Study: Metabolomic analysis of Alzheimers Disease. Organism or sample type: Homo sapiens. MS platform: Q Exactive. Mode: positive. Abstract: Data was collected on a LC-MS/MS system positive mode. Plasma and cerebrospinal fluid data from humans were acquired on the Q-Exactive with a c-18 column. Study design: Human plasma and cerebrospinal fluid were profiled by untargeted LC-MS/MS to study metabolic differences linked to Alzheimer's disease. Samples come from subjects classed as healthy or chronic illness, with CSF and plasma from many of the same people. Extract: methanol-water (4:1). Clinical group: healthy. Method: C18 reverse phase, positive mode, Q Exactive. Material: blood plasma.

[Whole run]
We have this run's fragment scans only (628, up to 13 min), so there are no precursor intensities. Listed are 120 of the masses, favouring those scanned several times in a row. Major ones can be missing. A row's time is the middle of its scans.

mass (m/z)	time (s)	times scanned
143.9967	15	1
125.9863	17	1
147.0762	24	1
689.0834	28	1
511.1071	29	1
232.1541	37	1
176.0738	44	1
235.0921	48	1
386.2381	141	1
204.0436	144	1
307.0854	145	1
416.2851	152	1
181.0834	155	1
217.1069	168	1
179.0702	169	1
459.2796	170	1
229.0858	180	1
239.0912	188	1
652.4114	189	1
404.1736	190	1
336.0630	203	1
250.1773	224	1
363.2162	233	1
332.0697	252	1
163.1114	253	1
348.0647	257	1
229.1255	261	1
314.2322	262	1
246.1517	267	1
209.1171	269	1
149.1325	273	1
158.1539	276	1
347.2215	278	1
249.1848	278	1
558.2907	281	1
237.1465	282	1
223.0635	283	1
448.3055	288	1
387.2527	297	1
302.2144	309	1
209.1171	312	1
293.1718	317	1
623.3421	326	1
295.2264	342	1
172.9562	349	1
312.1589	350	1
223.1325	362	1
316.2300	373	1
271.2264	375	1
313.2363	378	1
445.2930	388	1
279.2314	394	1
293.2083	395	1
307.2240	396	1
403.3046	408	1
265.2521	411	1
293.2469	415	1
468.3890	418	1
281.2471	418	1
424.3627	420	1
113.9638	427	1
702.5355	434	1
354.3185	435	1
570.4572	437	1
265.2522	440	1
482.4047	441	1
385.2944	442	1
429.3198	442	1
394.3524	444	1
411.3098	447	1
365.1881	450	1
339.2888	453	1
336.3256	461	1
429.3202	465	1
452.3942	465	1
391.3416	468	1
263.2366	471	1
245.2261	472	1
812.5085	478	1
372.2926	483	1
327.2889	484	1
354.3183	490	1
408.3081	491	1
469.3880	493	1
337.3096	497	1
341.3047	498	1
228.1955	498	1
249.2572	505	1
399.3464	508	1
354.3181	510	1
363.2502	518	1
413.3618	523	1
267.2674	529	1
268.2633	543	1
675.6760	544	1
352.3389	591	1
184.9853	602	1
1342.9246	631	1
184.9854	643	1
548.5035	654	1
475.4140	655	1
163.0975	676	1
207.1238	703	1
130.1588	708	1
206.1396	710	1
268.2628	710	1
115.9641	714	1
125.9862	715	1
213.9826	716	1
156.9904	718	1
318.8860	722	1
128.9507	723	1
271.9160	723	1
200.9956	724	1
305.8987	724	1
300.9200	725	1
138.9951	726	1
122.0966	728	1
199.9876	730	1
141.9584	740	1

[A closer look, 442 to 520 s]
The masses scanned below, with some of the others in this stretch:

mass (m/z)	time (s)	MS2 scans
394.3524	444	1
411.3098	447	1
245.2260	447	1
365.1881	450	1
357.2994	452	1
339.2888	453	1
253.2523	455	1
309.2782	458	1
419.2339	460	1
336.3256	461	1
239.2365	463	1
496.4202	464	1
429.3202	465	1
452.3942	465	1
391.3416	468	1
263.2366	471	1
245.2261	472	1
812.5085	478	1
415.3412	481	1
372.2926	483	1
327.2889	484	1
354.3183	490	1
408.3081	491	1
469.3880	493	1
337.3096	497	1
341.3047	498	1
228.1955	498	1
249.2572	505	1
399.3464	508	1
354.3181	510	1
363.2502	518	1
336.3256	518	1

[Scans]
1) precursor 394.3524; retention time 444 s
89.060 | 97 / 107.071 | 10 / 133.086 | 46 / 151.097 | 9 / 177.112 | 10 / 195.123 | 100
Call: Ion C21H48NO5+, likely [M+NH4]+ of C21H44O5; structure open. Class: Organooxygen compounds.
Structure candidates for C21H44O5 [M+NH4]+, most likely first: 2-[2-[2-(2-tridecoxyethoxy)ethoxy]ethoxy]ethanol, CCCCCCCCCCCCCOCCOCCOCCOCCO (0.13) | 2-[2-[2-(2-tridecan-7-yloxyethoxy)ethoxy]ethoxy]ethanol, CCCCCCC(CCCCCC)OCCOCCOCCOCCO (0.06) | CCCCCCCCCCCC(C)OCCOCCOCCOCCO (in silico) (0.04) | other (0.77)
Assigned peaks: 195.123: C8H19O5+ | 151.097: C6H15O4+ | 107.071: C4H11O3+

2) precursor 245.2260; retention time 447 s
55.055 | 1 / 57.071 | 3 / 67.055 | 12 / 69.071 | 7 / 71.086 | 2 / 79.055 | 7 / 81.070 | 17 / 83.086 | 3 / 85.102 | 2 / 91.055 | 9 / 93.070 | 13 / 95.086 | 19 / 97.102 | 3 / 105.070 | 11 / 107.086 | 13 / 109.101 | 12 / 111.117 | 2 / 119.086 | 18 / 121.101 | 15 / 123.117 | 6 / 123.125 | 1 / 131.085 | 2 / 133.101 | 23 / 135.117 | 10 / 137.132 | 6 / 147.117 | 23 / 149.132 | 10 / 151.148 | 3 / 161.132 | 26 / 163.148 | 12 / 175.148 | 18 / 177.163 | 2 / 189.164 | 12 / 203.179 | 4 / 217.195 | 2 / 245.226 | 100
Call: Composition C18H29+; not identified further.
Assigned peaks: 245.226: precursor | 217.195: C16H25+ (C2H4 lost) | 203.179: C15H23+ (C3H6 lost) | 189.164: C14H21+ (C4H8 lost) | 177.163: C13H21+ (C5H8 lost) | 175.148: C13H19+ (C5H10 lost) | 163.148: C12H19+ (C6H10 lost) | 161.132: C12H17+ (C6H12 lost) | 151.148: C11H19+ (C7H10 lost) | 149.132: C11H17+ (C7H12 lost) | 147.117: C11H15+ (C7H14 lost) | 137.132: C10H17+ | 135.117: C10H15+ | 133.101: C10H13+ | 131.085: C10H11+ | 123.117: C9H15+ | 121.101: C9H13+ | 119.086: C9H11+ | 111.117: C8H15+ | 109.101: C8H13+ | 107.086: C8H11+ | 105.070: C8H9+ | 97.102: C7H13+ | 95.086: C7H11+ | 93.070: C7H9+ | 91.055: C7H7+ | 85.102: C6H13+ | 83.086: C6H11+ | 81.070: C6H9+ | 79.055: C6H7+ | 71.086: C5H11+ | 69.071: C5H9+ | 67.055: C5H7+ | 57.071: C4H9+ | 55.055: C4H7+

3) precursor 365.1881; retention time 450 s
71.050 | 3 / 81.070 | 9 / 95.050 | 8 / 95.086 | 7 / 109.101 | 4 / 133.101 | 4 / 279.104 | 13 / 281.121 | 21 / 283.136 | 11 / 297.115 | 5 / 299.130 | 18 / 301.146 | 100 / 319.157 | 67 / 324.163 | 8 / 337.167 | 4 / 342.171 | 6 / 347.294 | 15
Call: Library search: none. No formula scored well. Fragments with one fitting formula: 95.086 C7H11+, 95.050 C6H7O+, 81.070 C6H9+.

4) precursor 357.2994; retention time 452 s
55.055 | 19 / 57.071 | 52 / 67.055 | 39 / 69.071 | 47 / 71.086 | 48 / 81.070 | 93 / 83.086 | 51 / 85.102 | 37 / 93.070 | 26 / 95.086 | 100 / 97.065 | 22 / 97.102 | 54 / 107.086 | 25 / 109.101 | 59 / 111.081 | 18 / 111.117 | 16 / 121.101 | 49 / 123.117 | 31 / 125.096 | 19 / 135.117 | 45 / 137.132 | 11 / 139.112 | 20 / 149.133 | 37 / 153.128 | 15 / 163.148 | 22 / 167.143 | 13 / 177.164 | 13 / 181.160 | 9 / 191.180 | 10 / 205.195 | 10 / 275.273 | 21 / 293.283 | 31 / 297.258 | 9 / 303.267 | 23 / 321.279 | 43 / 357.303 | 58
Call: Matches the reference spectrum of MG 18:1: C21H40O4, ion [M+H]+. Compound class: monoacylglycerol.
Assigned peaks: 357.303: precursor | 191.180: C14H23+ | 177.164: C13H21+ | 167.143: C11H19O+ | 163.148: C12H19+ | 153.128: C10H17O+ | 149.133: C11H17+ | 139.112: C9H15O+ | 137.132: C10H17+ | 135.117: C10H15+ | 125.096: C8H13O+ | 123.117: C9H15+ | 121.101: C9H13+ | 111.117: C8H15+ | 111.081: C7H11O+ | 109.101: C8H13+ | 107.086: C8H11+ | 97.102: C7H13+ | 97.065: C6H9O+ | 95.086: C7H11+ | 93.070: C7H9+ | 85.102: C6H13+ | 83.086: C6H11+ | 81.070: C6H9+ | 71.086: C5H11+ | 69.071: C5H9+ | 67.055: C5H7+ | 57.071: C4H9+ | 55.055: C4H7+

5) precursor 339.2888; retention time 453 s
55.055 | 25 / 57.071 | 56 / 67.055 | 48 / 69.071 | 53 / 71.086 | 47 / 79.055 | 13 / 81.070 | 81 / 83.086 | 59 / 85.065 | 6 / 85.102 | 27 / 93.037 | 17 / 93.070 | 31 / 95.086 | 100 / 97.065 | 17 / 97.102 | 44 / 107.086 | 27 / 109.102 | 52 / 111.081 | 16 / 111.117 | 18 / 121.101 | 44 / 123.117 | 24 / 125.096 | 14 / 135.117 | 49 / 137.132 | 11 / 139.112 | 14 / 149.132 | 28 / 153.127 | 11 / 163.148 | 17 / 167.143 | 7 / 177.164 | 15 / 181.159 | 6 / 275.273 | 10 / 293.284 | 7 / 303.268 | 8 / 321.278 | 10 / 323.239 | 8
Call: Appears at about the same time as scan 4, and the two masses fit one molecule, C21H40O4, as [M+H]+ there and [M+H-H2O]+ here. That would make the ion C21H39O3+.
Assigned peaks: 303.268: C21H35O+ (2 H2O lost) | 293.284: C20H37O+ (CH2O2 lost) | 275.273: C20H35+ (CH2O2 + H2O lost) | 181.159: C12H21O+ | 177.164: C13H21+ | 167.143: C11H19O+ | 163.148: C12H19+ | 153.127: C10H17O+ | 149.132: C11H17+ | 139.112: C9H15O+ | 137.132: C10H17+ | 135.117: C10H15+ | 125.096: C8H13O+ | 123.117: C9H15+ | 121.101: C9H13+ | 111.117: C8H15+ | 111.081: C7H11O+ | 109.102: C8H13+ | 107.086: C8H11+ | 97.102: C7H13+ | 97.065: C6H9O+ | 95.086: C7H11+ | 93.070: C7H9+ | 85.102: C6H13+ | 85.065: C5H9O+ | 83.086: C6H11+ | 81.070: C6H9+ | 79.055: C6H7+ | 71.086: C5H11+ | 69.071: C5H9+ | 67.055: C5H7+ | 57.071: C4H9+ | 55.055: C4H7+

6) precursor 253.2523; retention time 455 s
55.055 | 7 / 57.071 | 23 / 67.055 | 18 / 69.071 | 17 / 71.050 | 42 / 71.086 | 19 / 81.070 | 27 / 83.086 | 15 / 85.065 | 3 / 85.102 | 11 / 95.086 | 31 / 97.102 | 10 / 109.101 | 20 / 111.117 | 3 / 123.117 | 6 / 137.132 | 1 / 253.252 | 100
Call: Composition C17H33O+; not identified further.
Assigned peaks: 253.252: precursor | 123.117: C9H15+ | 111.117: C8H15+ | 109.101: C8H13+ | 97.102: C7H13+ | 95.086: C7H11+ | 85.102: C6H13+ | 85.065: C5H9O+ | 83.086: C6H11+ | 81.070: C6H9+ | 71.086: C5H11+ | 71.050: C4H7O+ | 69.071: C5H9+ | 67.055: C5H7+ | 57.071: C4H9+ | 55.055: C4H7+

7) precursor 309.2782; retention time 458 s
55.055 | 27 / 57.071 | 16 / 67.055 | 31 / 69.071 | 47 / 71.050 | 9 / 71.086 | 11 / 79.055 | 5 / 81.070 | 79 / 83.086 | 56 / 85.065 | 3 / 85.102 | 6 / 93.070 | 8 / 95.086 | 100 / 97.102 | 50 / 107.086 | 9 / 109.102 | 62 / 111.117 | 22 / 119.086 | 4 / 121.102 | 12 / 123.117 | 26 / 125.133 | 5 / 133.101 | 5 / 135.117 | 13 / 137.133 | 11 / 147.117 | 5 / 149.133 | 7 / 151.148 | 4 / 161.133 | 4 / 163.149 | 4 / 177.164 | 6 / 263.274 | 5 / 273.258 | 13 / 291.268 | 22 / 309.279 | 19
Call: Composition C20H37O2+; not identified further. Class: Fatty Acyls.
Assigned peaks: 309.279: precursor | 291.268: C20H35O+ (H2O lost) | 273.258: C20H33+ (2 H2O lost) | 263.274: C19H35+ (CH2O2 lost) | 177.164: C13H21+ | 161.133: C12H17+ | 151.148: C11H19+ | 149.133: C11H17+ | 147.117: C11H15+ | 137.133: C10H17+ | 135.117: C10H15+ | 133.101: C10H13+ | 125.133: C9H17+ | 123.117: C9H15+ | 121.102: C9H13+ | 111.117: C8H15+ | 109.102: C8H13+ | 107.086: C8H11+ | 97.102: C7H13+ | 95.086: C7H11+ | 93.070: C7H9+ | 85.102: C6H13+ | 83.086: C6H11+ | 81.070: C6H9+ | 79.055: C6H7+ | 71.086: C5H11+ | 71.050: C4H7O+ | 69.071: C5H9+ | 67.055: C5H7+ | 57.071: C4H9+ | 55.055: C4H7+

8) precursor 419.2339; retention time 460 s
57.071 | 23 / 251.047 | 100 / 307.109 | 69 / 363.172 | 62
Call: Composition C24H36O4P+; not identified further. Class: Organic phosphoric acids and derivatives. Possibly formed in the source.
Assigned peaks: 363.172: C20H28O4P+ (C4H8 lost) | 307.109: C16H20O4P+ | 251.047: C12H12O4P+ | 57.071: C4H9+

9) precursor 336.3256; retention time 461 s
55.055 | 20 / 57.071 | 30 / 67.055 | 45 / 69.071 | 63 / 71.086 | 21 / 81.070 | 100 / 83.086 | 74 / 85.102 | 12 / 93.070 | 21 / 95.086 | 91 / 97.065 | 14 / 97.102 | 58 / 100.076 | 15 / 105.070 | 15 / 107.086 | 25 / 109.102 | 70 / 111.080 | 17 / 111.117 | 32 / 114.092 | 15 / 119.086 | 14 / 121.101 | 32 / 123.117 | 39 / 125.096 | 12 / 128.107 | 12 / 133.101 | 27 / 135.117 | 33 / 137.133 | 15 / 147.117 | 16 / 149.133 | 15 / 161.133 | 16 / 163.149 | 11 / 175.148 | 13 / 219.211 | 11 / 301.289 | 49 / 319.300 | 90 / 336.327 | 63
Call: Composition C22H42NO+; not identified further.
Assigned peaks: 336.327: precursor | 319.300: C22H39O+ (NH3 lost) | 301.289: C22H37+ (H2O + NH3 lost) | 219.211: C16H27+ | 175.148: C13H19+ | 163.149: C12H19+ | 161.133: C12H17+ | 149.133: C11H17+ | 147.117: C11H15+ | 137.133: C10H17+ | 135.117: C10H15+ | 133.101: C10H13+ | 128.107: C7H14NO+ | 125.096: C8H13O+ | 123.117: C9H15+ | 121.101: C9H13+ | 119.086: C9H11+ | 114.092: C6H12NO+ | 111.117: C8H15+ | 111.080: C7H11O+ | 109.102: C8H13+ | 107.086: C8H11+ | 105.070: C8H9+ | 100.076: C5H10NO+ | 97.102: C7H13+ | 97.065: C6H9O+ | 95.086: C7H11+ | 93.070: C7H9+ | 85.102: C6H13+ | 83.086: C6H11+ | 81.070: C6H9+ | 71.086: C5H11+ | 69.071: C5H9+ | 67.055: C5H7+ | 57.071: C4H9+ | 55.055: C4H7+

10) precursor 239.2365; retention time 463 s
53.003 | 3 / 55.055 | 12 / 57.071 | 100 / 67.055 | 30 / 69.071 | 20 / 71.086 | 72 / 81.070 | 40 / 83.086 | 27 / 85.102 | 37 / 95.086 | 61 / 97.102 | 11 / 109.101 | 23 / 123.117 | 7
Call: Composition C16H31O+; not identified further. Class: Fatty Acyls.
Assigned peaks: 123.117: C9H15+ | 109.101: C8H13+ | 97.102: C7H13+ | 95.086: C7H11+ | 85.102: C6H13+ | 83.086: C6H11+ | 81.070: C6H9+ | 71.086: C5H11+ | 69.071: C5H9+ | 67.055: C5H7+ | 57.071: C4H9+ | 55.055: C4H7+

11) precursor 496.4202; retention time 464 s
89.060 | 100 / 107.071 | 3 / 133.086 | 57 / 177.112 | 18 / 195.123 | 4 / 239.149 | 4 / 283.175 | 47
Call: Ion C26H58NO7+, likely [M+NH4]+ of C26H54O7; structure open. Class: Organooxygen compounds.
Assigned peaks: 283.175: C12H27O7+

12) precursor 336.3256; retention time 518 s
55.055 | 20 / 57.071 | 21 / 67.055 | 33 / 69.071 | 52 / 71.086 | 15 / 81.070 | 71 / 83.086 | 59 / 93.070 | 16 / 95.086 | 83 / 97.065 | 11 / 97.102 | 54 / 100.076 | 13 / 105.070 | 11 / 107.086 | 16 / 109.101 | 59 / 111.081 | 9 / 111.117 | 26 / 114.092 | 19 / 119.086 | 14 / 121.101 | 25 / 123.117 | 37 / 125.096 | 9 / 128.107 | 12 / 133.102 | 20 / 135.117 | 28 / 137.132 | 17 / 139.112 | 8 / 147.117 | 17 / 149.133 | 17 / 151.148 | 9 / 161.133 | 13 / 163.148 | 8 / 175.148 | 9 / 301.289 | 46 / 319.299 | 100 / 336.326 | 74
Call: Ion C22H42NO+, likely [M+H]+ of C22H41NO; structure open.
Assigned peaks: 336.326: precursor | 319.299: C22H39O+ (NH3 lost) | 301.289: C22H37+ (H2O + NH3 lost) | 175.148: C13H19+ | 163.148: C12H19+ | 161.133: C12H17+ | 151.148: C11H19+ | 149.133: C11H17+ | 147.117: C11H15+ | 139.112: C9H15O+ | 137.132: C10H17+ | 135.117: C10H15+ | 133.102: C10H13+ | 128.107: C7H14NO+ | 125.096: C8H13O+ | 123.117: C9H15+ | 121.101: C9H13+ | 119.086: C9H11+ | 114.092: C6H12NO+ | 111.117: C8H15+ | 111.081: C7H11O+ | 109.101: C8H13+ | 107.086: C8H11+ | 105.070: C8H9+ | 100.076: C5H10NO+ | 97.102: C7H13+ | 97.065: C6H9O+ | 95.086: C7H11+ | 93.070: C7H9+ | 83.086: C6H11+ | 81.070: C6H9+ | 71.086: C5H11+ | 69.071: C5H9+ | 67.055: C5H7+ | 57.071: C4H9+ | 55.055: C4H7+

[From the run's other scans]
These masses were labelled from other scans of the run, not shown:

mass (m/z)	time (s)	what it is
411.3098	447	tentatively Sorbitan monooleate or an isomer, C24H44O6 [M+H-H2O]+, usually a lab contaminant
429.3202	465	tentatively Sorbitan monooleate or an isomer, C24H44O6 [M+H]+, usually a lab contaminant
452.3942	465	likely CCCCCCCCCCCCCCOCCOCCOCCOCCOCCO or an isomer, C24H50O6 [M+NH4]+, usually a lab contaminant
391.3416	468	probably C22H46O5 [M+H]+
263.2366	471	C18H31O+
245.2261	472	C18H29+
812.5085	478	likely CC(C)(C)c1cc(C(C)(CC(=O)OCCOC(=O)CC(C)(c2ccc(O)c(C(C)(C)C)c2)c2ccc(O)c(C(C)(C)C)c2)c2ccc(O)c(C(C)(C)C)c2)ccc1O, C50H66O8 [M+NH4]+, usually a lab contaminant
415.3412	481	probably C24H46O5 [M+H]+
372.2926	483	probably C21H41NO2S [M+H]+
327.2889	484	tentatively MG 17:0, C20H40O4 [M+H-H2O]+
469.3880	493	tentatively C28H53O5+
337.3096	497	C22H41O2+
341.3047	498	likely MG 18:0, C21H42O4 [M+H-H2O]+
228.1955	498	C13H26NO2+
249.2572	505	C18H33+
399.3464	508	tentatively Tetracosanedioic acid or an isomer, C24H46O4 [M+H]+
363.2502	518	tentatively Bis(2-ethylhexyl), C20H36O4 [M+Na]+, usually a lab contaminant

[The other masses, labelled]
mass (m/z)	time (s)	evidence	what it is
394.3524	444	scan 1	probably C21H44O5 [M+NH4]+, in a PEG-type series, so probably a contaminant
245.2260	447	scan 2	C18H29+
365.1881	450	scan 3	unassigned
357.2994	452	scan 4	putatively MG 18:1, C21H40O4 [M+H]+
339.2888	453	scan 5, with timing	probably [M+H-H2O]+ of the molecule that gives 357.2994 (putatively MG 18:1)
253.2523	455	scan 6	C17H33O+
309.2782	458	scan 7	C20H37O2+
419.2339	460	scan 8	C24H36O4P+
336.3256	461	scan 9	C22H42NO+
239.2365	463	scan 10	C16H31O+
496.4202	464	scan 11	probably C26H54O7 [M+NH4]+, in a PEG-type series, so probably a contaminant
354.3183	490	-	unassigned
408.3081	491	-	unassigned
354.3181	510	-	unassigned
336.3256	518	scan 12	probably C22H41NO [M+H]+

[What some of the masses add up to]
- At 452 s, 2 masses probably come from one molecule, putatively MG 18:1 (C21H40O4): 357.2994 [M+H]+ and 339.2888 [M+H-H2O]+.